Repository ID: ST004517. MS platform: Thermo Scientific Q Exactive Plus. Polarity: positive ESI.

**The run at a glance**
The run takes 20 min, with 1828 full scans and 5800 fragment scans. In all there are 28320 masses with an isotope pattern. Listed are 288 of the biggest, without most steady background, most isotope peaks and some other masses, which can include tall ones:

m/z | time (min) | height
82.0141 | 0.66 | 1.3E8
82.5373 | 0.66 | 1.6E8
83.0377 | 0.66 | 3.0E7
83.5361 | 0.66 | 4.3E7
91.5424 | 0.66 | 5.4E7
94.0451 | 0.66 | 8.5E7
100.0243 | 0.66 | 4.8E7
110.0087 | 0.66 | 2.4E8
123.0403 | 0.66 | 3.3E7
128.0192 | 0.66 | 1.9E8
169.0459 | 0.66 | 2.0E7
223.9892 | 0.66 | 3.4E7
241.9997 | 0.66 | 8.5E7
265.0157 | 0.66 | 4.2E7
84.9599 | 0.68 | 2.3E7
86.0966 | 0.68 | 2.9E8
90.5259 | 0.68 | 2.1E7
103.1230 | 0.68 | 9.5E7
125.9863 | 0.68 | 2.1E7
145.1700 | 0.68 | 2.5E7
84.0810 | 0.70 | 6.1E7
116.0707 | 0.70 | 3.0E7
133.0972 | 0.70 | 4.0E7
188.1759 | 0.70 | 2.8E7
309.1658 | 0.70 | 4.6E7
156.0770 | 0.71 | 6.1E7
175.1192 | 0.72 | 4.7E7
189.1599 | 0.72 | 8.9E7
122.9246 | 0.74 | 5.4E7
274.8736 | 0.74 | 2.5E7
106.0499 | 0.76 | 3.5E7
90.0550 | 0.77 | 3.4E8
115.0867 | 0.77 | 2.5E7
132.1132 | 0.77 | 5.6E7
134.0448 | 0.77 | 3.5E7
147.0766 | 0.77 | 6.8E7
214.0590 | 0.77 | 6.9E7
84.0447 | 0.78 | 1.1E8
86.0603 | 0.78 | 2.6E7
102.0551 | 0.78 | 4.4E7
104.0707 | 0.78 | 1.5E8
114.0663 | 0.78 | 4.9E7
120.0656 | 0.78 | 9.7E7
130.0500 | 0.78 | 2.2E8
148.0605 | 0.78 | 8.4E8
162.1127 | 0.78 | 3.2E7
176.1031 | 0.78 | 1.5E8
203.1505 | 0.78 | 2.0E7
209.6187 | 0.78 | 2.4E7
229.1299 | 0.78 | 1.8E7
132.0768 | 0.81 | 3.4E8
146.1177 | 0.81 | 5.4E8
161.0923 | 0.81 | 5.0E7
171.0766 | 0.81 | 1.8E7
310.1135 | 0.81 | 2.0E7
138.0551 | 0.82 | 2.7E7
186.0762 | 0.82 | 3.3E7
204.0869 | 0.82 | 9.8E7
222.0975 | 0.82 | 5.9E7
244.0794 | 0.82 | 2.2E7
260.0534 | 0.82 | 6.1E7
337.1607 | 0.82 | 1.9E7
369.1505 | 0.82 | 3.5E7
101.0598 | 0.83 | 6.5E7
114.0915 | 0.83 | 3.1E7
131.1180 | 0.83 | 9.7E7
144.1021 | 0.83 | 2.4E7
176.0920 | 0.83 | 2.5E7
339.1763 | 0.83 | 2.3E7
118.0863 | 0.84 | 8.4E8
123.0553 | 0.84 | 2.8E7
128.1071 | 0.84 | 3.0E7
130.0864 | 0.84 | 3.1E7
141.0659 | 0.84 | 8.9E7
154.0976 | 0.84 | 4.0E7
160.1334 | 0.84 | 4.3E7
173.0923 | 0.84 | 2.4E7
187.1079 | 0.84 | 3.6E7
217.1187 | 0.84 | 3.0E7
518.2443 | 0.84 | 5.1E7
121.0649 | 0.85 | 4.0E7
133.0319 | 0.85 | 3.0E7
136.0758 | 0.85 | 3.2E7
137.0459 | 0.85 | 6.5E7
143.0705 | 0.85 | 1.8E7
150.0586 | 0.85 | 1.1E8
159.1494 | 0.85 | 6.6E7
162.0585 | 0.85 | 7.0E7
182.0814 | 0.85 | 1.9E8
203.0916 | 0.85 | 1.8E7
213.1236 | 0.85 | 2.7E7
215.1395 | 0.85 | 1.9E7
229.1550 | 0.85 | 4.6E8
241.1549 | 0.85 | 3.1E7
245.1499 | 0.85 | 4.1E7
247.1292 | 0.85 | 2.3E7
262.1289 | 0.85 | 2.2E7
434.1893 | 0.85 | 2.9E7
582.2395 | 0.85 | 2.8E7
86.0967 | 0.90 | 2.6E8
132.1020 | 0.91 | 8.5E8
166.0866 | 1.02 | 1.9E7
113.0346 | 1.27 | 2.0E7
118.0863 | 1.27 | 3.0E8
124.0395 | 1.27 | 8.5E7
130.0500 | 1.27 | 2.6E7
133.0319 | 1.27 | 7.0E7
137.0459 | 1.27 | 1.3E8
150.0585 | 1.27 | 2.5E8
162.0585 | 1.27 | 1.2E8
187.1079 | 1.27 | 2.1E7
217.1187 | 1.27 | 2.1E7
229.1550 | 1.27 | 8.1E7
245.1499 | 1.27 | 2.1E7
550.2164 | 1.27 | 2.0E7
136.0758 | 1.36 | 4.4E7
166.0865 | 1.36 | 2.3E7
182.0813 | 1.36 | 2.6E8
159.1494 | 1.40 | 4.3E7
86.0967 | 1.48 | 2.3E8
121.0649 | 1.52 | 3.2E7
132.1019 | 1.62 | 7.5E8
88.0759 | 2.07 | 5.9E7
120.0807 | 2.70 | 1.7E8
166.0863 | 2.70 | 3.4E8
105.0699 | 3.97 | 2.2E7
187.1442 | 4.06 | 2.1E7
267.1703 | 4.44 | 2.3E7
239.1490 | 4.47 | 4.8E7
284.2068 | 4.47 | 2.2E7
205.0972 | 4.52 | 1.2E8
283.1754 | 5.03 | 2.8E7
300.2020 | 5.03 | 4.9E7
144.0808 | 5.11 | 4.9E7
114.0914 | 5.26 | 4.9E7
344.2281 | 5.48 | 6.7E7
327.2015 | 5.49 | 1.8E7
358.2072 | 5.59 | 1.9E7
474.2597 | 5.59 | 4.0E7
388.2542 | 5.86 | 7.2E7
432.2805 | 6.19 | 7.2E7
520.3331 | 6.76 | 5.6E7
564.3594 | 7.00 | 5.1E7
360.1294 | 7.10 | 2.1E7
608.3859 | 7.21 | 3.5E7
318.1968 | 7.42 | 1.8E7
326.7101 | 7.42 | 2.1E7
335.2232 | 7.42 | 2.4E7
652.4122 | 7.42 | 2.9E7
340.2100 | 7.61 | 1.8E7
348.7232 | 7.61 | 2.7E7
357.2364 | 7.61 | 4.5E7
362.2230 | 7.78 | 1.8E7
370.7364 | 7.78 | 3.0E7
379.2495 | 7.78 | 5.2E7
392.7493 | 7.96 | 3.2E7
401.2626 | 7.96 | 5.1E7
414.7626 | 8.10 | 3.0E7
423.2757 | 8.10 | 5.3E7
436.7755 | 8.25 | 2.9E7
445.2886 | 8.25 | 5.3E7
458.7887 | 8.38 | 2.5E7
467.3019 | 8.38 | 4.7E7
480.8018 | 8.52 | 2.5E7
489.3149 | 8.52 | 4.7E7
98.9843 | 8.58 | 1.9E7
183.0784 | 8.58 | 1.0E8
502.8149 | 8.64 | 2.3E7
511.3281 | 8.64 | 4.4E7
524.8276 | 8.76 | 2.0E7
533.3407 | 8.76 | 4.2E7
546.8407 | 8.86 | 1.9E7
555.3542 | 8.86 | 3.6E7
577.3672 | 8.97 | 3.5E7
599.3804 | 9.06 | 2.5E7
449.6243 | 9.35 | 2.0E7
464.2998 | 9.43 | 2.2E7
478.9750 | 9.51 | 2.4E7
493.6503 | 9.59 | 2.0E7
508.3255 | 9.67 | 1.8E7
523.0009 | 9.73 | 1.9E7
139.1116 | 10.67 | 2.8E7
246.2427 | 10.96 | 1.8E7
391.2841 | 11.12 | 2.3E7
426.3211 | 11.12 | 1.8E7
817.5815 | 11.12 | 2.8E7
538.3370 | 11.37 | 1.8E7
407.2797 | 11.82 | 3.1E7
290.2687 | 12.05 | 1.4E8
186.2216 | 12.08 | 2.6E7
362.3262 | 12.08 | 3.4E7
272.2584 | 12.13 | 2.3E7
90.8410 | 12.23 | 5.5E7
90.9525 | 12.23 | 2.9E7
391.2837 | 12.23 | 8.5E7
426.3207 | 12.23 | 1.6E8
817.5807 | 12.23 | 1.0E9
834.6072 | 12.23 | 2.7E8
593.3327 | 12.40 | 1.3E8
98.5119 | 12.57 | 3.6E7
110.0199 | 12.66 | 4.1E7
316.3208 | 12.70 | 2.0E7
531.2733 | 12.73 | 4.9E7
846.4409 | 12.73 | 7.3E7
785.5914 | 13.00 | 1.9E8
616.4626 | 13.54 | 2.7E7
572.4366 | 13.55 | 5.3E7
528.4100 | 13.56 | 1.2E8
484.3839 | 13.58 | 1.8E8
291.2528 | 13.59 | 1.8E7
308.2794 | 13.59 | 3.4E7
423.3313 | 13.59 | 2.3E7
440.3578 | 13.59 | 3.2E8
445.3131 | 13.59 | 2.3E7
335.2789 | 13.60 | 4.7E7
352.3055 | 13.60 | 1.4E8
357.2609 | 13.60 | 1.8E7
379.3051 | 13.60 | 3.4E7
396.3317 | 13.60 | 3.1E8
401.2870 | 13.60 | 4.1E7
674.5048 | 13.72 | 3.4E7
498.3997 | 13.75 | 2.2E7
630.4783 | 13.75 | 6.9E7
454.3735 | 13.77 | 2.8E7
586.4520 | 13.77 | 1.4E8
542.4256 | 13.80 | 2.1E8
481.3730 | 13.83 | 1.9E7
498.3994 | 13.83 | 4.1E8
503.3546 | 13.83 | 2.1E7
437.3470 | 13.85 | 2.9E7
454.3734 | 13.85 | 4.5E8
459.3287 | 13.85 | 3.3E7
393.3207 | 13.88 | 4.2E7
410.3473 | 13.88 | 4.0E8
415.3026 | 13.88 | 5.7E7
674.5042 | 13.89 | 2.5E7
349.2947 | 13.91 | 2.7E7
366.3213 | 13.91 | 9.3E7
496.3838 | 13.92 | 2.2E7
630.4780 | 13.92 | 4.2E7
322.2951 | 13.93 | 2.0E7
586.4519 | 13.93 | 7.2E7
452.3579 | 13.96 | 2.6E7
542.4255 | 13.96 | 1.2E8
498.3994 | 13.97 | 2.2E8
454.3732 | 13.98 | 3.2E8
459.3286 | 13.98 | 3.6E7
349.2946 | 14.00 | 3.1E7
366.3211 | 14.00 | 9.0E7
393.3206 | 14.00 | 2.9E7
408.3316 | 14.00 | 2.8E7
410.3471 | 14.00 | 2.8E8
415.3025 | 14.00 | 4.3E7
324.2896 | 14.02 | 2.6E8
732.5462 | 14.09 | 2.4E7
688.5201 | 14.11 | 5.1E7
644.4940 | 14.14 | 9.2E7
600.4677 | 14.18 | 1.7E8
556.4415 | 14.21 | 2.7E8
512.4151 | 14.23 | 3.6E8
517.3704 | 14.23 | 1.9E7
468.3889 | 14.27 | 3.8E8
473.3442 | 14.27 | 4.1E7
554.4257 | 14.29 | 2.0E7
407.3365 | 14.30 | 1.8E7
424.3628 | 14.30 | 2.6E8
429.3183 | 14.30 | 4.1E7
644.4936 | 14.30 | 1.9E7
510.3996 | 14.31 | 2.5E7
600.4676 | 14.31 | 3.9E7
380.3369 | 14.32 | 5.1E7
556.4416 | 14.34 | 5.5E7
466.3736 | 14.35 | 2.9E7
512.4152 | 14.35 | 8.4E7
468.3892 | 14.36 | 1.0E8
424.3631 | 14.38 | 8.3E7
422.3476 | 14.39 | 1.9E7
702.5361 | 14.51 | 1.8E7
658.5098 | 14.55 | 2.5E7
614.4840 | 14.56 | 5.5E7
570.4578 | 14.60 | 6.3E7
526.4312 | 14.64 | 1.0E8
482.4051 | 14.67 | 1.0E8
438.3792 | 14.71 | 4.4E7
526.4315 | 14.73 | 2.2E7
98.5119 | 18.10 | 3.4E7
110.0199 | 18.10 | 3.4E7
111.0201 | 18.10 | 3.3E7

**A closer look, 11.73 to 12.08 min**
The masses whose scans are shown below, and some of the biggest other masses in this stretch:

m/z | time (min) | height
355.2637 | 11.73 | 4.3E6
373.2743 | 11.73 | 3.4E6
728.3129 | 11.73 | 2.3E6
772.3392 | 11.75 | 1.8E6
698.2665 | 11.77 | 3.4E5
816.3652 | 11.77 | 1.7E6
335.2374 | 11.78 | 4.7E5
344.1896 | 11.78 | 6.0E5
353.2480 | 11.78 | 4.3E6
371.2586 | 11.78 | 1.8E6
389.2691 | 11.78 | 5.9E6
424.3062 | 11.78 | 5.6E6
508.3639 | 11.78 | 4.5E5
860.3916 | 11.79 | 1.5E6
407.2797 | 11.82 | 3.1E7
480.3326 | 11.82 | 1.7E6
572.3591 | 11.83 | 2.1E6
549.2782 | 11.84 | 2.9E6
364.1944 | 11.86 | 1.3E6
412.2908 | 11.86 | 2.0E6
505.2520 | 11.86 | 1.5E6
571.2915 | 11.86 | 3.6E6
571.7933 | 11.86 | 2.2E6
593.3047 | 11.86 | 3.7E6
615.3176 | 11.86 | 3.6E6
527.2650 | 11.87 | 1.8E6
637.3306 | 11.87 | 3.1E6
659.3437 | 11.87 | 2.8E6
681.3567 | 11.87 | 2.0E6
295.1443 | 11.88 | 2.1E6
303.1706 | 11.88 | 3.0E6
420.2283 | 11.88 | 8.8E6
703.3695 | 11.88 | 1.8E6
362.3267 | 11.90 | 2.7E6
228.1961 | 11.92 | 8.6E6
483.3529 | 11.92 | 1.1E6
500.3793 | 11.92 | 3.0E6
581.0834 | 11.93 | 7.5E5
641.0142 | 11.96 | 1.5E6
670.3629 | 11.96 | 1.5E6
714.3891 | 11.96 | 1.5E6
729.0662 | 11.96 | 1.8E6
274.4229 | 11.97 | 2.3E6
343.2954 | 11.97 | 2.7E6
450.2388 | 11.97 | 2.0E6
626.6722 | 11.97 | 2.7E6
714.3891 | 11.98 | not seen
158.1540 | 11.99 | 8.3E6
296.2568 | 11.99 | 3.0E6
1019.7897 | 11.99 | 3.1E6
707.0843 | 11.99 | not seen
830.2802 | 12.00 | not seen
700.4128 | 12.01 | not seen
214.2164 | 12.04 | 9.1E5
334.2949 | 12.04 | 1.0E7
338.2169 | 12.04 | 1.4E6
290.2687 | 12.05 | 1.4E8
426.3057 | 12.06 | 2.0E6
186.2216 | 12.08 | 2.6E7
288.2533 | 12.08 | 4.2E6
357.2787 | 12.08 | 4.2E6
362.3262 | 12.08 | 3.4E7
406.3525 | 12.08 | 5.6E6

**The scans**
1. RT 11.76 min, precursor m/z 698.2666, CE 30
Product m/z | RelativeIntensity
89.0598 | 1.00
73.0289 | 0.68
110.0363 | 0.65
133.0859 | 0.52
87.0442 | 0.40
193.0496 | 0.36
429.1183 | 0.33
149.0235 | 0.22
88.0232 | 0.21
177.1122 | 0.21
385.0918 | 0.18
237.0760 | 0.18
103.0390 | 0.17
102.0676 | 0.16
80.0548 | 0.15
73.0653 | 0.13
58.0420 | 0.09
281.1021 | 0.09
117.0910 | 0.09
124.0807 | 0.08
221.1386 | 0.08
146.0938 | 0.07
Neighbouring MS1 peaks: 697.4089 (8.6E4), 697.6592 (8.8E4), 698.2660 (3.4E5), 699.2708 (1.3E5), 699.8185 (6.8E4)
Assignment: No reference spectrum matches. Candidate ion formulas, none certain: C32H44NO16+ 0.68. Top candidate: [M+NH4]+ of C32H40O16. Low-mass fragments fit 103.0390 C4H7O3+, 89.0598 C4H9O2+, 87.0442 C4H7O2+, 73.0653 C4H9O+, 73.0289 C3H5O2+. Often a marker: 89.0598 (polyethylene glycol unit); isomers are possible.

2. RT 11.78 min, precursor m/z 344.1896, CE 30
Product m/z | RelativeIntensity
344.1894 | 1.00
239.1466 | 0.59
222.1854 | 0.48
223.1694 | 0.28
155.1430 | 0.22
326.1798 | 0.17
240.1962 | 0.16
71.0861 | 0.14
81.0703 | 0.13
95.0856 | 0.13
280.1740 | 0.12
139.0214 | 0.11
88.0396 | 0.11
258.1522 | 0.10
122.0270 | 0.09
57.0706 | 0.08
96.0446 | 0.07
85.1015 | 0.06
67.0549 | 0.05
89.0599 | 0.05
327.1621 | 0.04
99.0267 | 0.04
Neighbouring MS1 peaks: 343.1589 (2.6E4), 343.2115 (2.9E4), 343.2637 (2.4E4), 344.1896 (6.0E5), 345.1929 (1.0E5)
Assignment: The ion is C17H30NO4S+. Estimated probability 0.98. Likely class: Carboxylic acids and derivatives.

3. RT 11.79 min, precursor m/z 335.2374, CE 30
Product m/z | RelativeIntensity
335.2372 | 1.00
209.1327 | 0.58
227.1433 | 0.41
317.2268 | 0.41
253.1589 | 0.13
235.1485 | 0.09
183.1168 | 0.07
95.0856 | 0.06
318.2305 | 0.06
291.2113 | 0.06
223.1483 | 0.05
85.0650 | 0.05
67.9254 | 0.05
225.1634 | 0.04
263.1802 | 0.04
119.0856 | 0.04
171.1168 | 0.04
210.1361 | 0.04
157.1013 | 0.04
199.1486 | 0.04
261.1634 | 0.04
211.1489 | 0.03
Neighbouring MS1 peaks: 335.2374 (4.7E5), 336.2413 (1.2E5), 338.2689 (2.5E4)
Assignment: Ion formula probably C24H31O+. Estimated probability 0.85.

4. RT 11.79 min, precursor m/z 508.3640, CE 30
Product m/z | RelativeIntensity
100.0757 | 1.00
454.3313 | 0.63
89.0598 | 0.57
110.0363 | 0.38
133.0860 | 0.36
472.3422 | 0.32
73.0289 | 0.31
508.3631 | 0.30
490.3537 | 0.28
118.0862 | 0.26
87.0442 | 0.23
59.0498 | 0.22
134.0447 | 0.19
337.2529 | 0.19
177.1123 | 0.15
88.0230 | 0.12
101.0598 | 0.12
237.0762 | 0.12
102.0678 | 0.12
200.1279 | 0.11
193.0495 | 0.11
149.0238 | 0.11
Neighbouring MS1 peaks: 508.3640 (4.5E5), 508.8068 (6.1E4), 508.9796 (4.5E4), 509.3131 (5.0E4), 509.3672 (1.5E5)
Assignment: [M+H]+ of C29H49NO6; probably Val-CA, CC(C)C(NC(=O)CCC(C)C1CCC2C3C(O)CC4CC(O)CCC4(C)C3CC(O)C12C)C(=O)O or a near isomer. Estimated probability 0.71. Likely class: Steroids and steroid derivatives. A better scan would help confirm this.

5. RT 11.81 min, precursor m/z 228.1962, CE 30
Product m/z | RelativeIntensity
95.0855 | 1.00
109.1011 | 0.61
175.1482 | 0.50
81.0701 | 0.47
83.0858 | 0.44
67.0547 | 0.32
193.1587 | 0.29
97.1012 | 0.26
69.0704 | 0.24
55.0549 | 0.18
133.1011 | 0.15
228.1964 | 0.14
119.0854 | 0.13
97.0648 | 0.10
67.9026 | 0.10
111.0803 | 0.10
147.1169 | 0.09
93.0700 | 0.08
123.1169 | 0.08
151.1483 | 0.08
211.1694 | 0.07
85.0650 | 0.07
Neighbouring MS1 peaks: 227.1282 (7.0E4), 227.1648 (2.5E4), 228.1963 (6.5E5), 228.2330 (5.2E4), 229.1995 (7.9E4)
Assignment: The ion is C13H26NO2+. Estimated probability 1.00. Likely class: Fatty Acyls.

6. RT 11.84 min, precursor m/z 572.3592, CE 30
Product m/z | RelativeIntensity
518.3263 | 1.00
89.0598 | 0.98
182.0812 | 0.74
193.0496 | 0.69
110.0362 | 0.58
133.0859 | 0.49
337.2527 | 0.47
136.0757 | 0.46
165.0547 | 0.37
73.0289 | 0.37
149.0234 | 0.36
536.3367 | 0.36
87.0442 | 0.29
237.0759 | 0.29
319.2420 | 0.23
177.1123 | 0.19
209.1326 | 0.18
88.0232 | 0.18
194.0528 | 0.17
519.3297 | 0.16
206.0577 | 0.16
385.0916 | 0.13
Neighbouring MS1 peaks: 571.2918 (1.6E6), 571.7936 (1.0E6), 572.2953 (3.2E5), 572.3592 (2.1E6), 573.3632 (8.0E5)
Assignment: [M+H]+ of C33H49NO7; a weak lead is Ldopa-udca, CC(CCC(=O)NC(Cc1ccc(O)c(O)c1)C(=O)O)C1CCC2C3C(O)CC4CC(O)CCC4(C)C3CCC12C or something close to it. This spectrum alone may not be enough to confirm it. Estimated probability 0.53.

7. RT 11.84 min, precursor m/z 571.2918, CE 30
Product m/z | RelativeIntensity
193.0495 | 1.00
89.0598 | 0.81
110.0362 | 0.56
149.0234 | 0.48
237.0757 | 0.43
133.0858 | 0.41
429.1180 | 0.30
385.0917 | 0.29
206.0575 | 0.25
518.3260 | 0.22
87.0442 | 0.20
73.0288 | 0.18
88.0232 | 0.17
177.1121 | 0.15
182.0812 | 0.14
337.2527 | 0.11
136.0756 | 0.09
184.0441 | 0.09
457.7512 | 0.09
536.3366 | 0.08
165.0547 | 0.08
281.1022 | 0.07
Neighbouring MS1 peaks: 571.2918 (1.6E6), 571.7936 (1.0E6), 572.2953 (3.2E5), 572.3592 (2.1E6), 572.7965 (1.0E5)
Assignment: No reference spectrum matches. No formula scored well. Low-mass fragments fit 89.0598 C4H9O2+, 87.0442 C4H7O2+, 73.0288 C3H5O2+. Often a marker: 89.0598 (polyethylene glycol unit); isomers are possible.

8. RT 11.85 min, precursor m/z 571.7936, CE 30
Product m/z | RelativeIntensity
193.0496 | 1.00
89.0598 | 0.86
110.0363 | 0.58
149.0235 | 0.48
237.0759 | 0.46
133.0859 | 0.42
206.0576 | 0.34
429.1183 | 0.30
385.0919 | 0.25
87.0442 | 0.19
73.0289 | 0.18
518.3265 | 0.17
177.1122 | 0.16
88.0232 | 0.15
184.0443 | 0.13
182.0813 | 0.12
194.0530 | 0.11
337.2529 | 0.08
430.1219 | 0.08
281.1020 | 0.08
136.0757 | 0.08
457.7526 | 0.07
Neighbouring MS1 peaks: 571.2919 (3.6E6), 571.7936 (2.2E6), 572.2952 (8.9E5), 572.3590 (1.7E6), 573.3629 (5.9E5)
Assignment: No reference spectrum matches. No formula scored well. Low-mass fragments fit 136.0757 C8H10NO+, 89.0598 C4H9O2+, 87.0442 C4H7O2+, 73.0289 C3H5O2+. Often a marker: 89.0598 (polyethylene glycol unit); isomers are possible. The spectrum may be mixed.

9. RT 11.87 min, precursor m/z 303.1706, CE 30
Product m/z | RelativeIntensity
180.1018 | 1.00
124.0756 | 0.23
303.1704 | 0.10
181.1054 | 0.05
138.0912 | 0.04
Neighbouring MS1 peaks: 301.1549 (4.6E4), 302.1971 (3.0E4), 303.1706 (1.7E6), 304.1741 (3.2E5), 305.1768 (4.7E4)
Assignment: Ion formula probably C17H23N2O3+. Estimated probability 0.53.

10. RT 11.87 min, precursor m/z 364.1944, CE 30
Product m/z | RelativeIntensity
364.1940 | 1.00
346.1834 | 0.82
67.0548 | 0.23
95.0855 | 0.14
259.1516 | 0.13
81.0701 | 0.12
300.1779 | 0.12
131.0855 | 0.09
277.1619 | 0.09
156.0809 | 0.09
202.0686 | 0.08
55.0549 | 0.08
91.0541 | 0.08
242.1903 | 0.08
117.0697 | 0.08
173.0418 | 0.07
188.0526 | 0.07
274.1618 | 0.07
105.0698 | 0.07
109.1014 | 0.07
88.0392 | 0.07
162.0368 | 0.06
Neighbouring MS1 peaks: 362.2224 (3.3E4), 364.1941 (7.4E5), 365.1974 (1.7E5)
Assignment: Ion formula probably C20H30NO3S+. Estimated probability 0.87.

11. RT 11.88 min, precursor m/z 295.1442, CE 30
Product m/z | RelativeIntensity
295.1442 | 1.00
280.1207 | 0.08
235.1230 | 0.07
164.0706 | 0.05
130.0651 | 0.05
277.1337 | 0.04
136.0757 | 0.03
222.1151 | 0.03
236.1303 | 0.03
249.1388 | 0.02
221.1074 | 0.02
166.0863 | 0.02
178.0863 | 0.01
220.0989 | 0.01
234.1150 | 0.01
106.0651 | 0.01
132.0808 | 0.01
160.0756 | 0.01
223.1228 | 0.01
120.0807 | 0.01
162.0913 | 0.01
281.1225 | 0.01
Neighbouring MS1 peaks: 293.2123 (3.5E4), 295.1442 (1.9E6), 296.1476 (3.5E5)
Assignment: The ion is C18H19N2O2+. Estimated probability 0.99. Likely class: Indoles and derivatives.

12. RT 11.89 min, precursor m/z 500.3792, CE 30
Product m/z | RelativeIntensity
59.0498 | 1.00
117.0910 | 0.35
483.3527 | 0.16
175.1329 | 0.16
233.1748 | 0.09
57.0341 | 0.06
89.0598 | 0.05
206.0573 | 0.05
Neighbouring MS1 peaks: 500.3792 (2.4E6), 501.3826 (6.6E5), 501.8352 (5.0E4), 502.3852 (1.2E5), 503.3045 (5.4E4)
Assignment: Likely PPG (8), CC(O)COC(C)COC(C)COC(C)COC(C)COC(C)COC(C)COC(C)CO (C24H50O9, [M+NH4]+). Estimated probability 0.70. Likely class: Organooxygen compounds.
Possible structures for C24H50O9 [M+NH4]+ (probability):
- 0.70 PPG (8), CC(O)COC(C)COC(C)COC(C)COC(C)COC(C)COC(C)COC(C)CO
- 0.06 CC(O)COC(C)COC(C)COC(C)COCC(C)OCC(C)OCC(C)OCC(C)O
- 0.24 something else

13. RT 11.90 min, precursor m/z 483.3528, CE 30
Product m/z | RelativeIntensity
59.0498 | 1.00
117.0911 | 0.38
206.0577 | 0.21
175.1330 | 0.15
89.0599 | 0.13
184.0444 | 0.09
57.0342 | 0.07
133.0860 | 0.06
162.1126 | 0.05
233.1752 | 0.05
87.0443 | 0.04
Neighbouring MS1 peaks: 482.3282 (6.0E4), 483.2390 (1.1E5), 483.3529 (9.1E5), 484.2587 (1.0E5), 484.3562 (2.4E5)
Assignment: Elutes with scan 12, and the two masses fit one molecule, C24H50O9, as [M+NH4]+ there and [M+H]+ here. Formula C24H50O9, ion [M+H]+. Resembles PPG (8) (O(CC(C)OCC(C)O)C(C)COC(C)COC(C)COC(C)COC(C)COC(C)CO) but not peak for peak; possibly an isomer. Class: Organooxygen compounds.

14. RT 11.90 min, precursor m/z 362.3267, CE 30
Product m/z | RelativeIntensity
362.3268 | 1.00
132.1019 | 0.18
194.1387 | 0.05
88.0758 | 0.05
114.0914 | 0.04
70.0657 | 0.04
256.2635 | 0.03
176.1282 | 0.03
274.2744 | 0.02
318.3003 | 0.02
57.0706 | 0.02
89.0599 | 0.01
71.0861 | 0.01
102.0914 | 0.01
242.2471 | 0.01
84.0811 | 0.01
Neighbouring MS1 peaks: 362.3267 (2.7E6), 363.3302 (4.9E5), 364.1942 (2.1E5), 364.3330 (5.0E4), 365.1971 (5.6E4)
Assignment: The ion is C20H44NO4+. Estimated probability 1.00. Likely class: Organooxygen compounds.

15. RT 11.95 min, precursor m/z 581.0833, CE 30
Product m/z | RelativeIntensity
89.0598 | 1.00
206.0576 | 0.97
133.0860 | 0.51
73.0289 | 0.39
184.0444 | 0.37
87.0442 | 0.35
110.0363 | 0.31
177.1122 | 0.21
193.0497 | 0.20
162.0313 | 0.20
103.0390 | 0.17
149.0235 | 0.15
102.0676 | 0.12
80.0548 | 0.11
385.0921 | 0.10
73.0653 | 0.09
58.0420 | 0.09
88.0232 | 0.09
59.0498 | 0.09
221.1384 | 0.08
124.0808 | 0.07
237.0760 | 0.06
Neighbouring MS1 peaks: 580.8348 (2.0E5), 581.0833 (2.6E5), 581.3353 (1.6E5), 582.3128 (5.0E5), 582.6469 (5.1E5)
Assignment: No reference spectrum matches. No formula scored well. Low-mass fragments fit 103.0390 C4H7O3+, 89.0598 C4H9O2+, 87.0442 C4H7O2+, 73.0653 C4H9O+, 73.0289 C3H5O2+. Often a marker: 89.0598 (polyethylene glycol unit); isomers are possible. The spectrum may be mixed.

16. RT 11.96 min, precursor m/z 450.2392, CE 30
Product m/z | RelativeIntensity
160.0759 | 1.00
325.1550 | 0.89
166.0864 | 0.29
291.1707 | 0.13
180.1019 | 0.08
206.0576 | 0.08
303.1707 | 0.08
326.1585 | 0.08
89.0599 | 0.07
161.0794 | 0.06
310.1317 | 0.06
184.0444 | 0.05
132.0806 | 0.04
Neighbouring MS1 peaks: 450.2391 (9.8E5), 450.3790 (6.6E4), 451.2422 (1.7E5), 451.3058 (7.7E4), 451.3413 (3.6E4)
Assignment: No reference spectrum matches. Candidate ion formulas, none certain: C26H32N3O4+ 0.61. Top candidate: [M+H]+ of C26H31N3O4. Low-mass fragments fit 89.0599 C4H9O2+.

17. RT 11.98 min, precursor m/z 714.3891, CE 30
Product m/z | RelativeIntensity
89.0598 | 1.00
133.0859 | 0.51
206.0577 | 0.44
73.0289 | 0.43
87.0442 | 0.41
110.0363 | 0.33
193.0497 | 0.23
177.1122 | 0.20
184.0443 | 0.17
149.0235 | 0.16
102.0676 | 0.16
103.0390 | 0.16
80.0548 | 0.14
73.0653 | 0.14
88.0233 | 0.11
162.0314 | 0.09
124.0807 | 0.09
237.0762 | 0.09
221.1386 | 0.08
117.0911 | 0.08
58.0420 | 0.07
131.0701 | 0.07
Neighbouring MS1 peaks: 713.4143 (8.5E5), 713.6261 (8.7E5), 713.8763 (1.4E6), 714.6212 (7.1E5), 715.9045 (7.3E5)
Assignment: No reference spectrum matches. No formula scored well. Low-mass fragments fit 103.0390 C4H7O3+, 89.0598 C4H9O2+, 87.0442 C4H7O2+, 73.0653 C4H9O+, 73.0289 C3H5O2+. Often a marker: 89.0598 (polyethylene glycol unit); isomers are possible.

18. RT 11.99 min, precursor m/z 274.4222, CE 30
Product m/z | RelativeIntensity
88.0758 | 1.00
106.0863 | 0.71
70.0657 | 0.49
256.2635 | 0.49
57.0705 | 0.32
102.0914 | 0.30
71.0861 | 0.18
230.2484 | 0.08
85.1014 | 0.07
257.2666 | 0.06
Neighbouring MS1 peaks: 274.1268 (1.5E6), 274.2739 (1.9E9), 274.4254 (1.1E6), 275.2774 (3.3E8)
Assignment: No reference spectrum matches. No formula scored well. Low-mass fragments fit 71.0861 C5H11+, 70.0657 C4H8N+, 57.0705 C4H9+. Often a marker: 70.0657 (proline immonium); isomers are possible.

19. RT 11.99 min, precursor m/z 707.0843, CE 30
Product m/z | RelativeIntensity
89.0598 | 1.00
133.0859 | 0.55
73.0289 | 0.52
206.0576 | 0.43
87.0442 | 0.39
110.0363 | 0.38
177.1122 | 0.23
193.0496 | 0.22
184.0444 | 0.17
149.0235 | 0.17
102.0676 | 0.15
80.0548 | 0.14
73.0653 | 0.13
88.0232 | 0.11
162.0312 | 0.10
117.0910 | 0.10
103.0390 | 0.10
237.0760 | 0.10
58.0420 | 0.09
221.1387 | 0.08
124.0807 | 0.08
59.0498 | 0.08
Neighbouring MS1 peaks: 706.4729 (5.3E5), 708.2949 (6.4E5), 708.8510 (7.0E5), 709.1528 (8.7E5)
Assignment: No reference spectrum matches. Candidate ion formulas, none certain: C28H23N2O20+ 0.08. Low-mass fragments fit 117.0910 C6H13O2+, 89.0598 C4H9O2+, 87.0442 C4H7O2+, 73.0653 C4H9O+, 73.0289 C3H5O2+. Often a marker: 89.0598 (polyethylene glycol unit); isomers are possible.

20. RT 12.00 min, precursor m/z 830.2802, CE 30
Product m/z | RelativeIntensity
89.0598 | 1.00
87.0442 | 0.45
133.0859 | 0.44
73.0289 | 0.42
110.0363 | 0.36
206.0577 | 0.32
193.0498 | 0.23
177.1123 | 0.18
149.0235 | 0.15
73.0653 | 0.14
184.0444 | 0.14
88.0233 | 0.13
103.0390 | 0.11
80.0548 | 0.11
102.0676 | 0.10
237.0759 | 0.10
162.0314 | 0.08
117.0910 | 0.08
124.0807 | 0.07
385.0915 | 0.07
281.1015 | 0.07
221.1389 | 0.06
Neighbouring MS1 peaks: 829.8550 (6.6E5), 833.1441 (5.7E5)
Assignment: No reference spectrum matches. No formula scored well. Low-mass fragments fit 103.0390 C4H7O3+, 89.0598 C4H9O2+, 87.0442 C4H7O2+, 73.0653 C4H9O+, 73.0289 C3H5O2+. Often a marker: 89.0598 (polyethylene glycol unit); isomers are possible.

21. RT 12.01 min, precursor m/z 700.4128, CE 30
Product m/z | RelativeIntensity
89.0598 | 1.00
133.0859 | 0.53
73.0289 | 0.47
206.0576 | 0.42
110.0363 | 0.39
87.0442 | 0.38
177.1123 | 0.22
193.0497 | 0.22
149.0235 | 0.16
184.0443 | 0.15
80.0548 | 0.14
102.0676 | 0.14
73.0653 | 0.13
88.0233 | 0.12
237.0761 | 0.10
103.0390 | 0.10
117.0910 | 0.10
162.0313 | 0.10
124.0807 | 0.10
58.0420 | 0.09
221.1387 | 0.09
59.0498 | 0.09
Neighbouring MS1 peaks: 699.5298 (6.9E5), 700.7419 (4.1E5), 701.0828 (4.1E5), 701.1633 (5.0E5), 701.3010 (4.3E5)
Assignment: Ion formula probably C32H62NO15+. This spectrum alone may not be enough to confirm it. Estimated probability 0.61.

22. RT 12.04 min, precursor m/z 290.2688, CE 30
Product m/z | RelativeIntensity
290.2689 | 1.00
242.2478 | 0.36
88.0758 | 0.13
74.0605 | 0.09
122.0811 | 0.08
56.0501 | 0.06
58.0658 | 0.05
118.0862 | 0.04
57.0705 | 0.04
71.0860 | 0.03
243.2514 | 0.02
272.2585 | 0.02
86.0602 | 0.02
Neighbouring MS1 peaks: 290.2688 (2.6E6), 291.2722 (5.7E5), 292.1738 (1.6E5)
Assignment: The ion is C16H36NO3+. Estimated probability 0.99. Likely class: Organonitrogen compounds.

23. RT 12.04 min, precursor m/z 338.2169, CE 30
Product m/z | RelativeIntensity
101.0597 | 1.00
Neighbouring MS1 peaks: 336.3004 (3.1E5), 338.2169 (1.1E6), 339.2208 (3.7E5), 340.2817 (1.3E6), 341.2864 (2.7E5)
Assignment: Ion C15H32NO7+; neutral C15H28O7, RDBE 2; structure open.

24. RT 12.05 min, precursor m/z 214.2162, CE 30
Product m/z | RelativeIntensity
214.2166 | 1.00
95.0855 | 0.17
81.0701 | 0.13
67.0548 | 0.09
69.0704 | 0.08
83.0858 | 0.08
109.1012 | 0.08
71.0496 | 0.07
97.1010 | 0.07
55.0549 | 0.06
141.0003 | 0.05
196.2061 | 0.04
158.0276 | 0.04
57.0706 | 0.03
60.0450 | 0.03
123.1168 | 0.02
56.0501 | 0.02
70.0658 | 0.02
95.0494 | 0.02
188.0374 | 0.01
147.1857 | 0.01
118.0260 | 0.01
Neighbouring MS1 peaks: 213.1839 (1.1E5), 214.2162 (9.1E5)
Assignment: Likely formula C13H27NO ([M+H]+, ion C13H28NO+). Estimated probability 0.77.
Possible structures for C13H27NO [M+H]+ (probability):
- 0.25 2-aminotridecanal, CCCCCCCCCCCC(N)C=O
- 0.05 1-aminotridecan-2-one, CCCCCCCCCCCC(=O)CN
- 0.70 something else

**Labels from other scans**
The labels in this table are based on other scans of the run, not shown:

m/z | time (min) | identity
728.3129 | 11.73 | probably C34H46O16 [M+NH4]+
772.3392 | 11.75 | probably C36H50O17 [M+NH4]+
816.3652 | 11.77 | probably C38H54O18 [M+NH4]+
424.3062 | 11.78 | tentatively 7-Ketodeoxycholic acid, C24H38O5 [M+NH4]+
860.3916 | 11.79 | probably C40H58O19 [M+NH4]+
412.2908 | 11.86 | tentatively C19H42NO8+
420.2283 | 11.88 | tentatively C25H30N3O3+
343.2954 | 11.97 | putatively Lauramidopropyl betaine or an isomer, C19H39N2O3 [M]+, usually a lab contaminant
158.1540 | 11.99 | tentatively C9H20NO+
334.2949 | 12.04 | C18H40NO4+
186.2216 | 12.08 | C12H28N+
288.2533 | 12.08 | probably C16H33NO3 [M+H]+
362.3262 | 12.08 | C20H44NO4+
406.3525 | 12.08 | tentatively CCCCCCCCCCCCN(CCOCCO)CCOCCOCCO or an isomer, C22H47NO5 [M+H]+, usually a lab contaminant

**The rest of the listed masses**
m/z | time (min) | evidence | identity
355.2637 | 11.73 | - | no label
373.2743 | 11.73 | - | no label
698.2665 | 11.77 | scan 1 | no label
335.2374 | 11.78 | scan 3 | tentatively C24H31O+
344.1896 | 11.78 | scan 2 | C17H30NO4S+
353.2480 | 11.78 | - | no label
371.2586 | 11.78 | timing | probably [M+H-2H2O]+ of the molecule that gives 424.3062 (tentatively 7-Ketodeoxycholic acid)
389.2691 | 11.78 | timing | probably [M+H-H2O]+ of the molecule that gives 424.3062 (tentatively 7-Ketodeoxycholic acid)
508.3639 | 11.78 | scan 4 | likely Val-CA or an isomer, C29H49NO6 [M+H]+
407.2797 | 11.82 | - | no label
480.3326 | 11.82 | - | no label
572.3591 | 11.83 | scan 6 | tentatively Ldopa-udca or an isomer, C33H49NO7 [M+H]+
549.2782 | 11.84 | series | likely an ethoxylated polymer, one of a series with steps of C2H4O
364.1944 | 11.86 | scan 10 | tentatively C20H30NO3S+
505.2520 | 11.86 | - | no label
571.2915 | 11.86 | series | likely an ethoxylated polymer, one of a series with steps of C2H4O
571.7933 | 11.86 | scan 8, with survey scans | probably an isotope peak of 571.2915
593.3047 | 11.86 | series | likely an ethoxylated polymer, one of a series with steps of C2H4O
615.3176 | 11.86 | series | likely an ethoxylated polymer, one of a series with steps of C2H4O
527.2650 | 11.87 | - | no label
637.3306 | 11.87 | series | likely an ethoxylated polymer, one of a series with steps of C2H4O
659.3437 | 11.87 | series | likely an ethoxylated polymer, one of a series with steps of C2H4O
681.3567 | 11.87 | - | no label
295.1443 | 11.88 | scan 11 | C18H19N2O2+
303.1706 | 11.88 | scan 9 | tentatively C17H23N2O3+
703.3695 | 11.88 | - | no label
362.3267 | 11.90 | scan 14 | C20H44NO4+
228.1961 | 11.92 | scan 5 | C13H26NO2+
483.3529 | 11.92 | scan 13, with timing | probably [M+H]+ of the molecule that gives 500.3793 (likely PPG (8)), usually a lab contaminant
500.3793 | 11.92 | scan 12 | likely PPG (8), C24H50O9 [M+NH4]+, usually a lab contaminant
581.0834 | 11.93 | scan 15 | no label
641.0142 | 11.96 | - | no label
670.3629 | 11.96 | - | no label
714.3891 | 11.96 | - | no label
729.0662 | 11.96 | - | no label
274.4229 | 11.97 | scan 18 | no label
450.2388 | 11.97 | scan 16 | no label
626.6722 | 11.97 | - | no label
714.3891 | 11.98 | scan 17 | no label
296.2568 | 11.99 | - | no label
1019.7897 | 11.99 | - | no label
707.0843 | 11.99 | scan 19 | no label
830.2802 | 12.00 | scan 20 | no label
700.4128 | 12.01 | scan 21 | tentatively C32H62NO15+ (not in the survey scan, so doubtful)
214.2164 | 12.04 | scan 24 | probably C13H27NO [M+H]+
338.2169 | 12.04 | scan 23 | C15H32NO7+
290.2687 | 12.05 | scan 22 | C16H36NO3+
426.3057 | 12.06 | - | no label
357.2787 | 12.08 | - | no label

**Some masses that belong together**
- At 11.78 min, 3 masses probably come from one molecule, tentatively 7-Ketodeoxycholic acid (C24H38O5): 424.3062 [M+NH4]+, 389.2691 [M+H-H2O]+ and 371.2586 [M+H-2H2O]+.
- At 11.92 min, 2 masses probably come from one molecule, likely PPG (8) (C24H50O9), usually a lab contaminant: 500.3793 [M+NH4]+ and 483.3529 [M+H]+.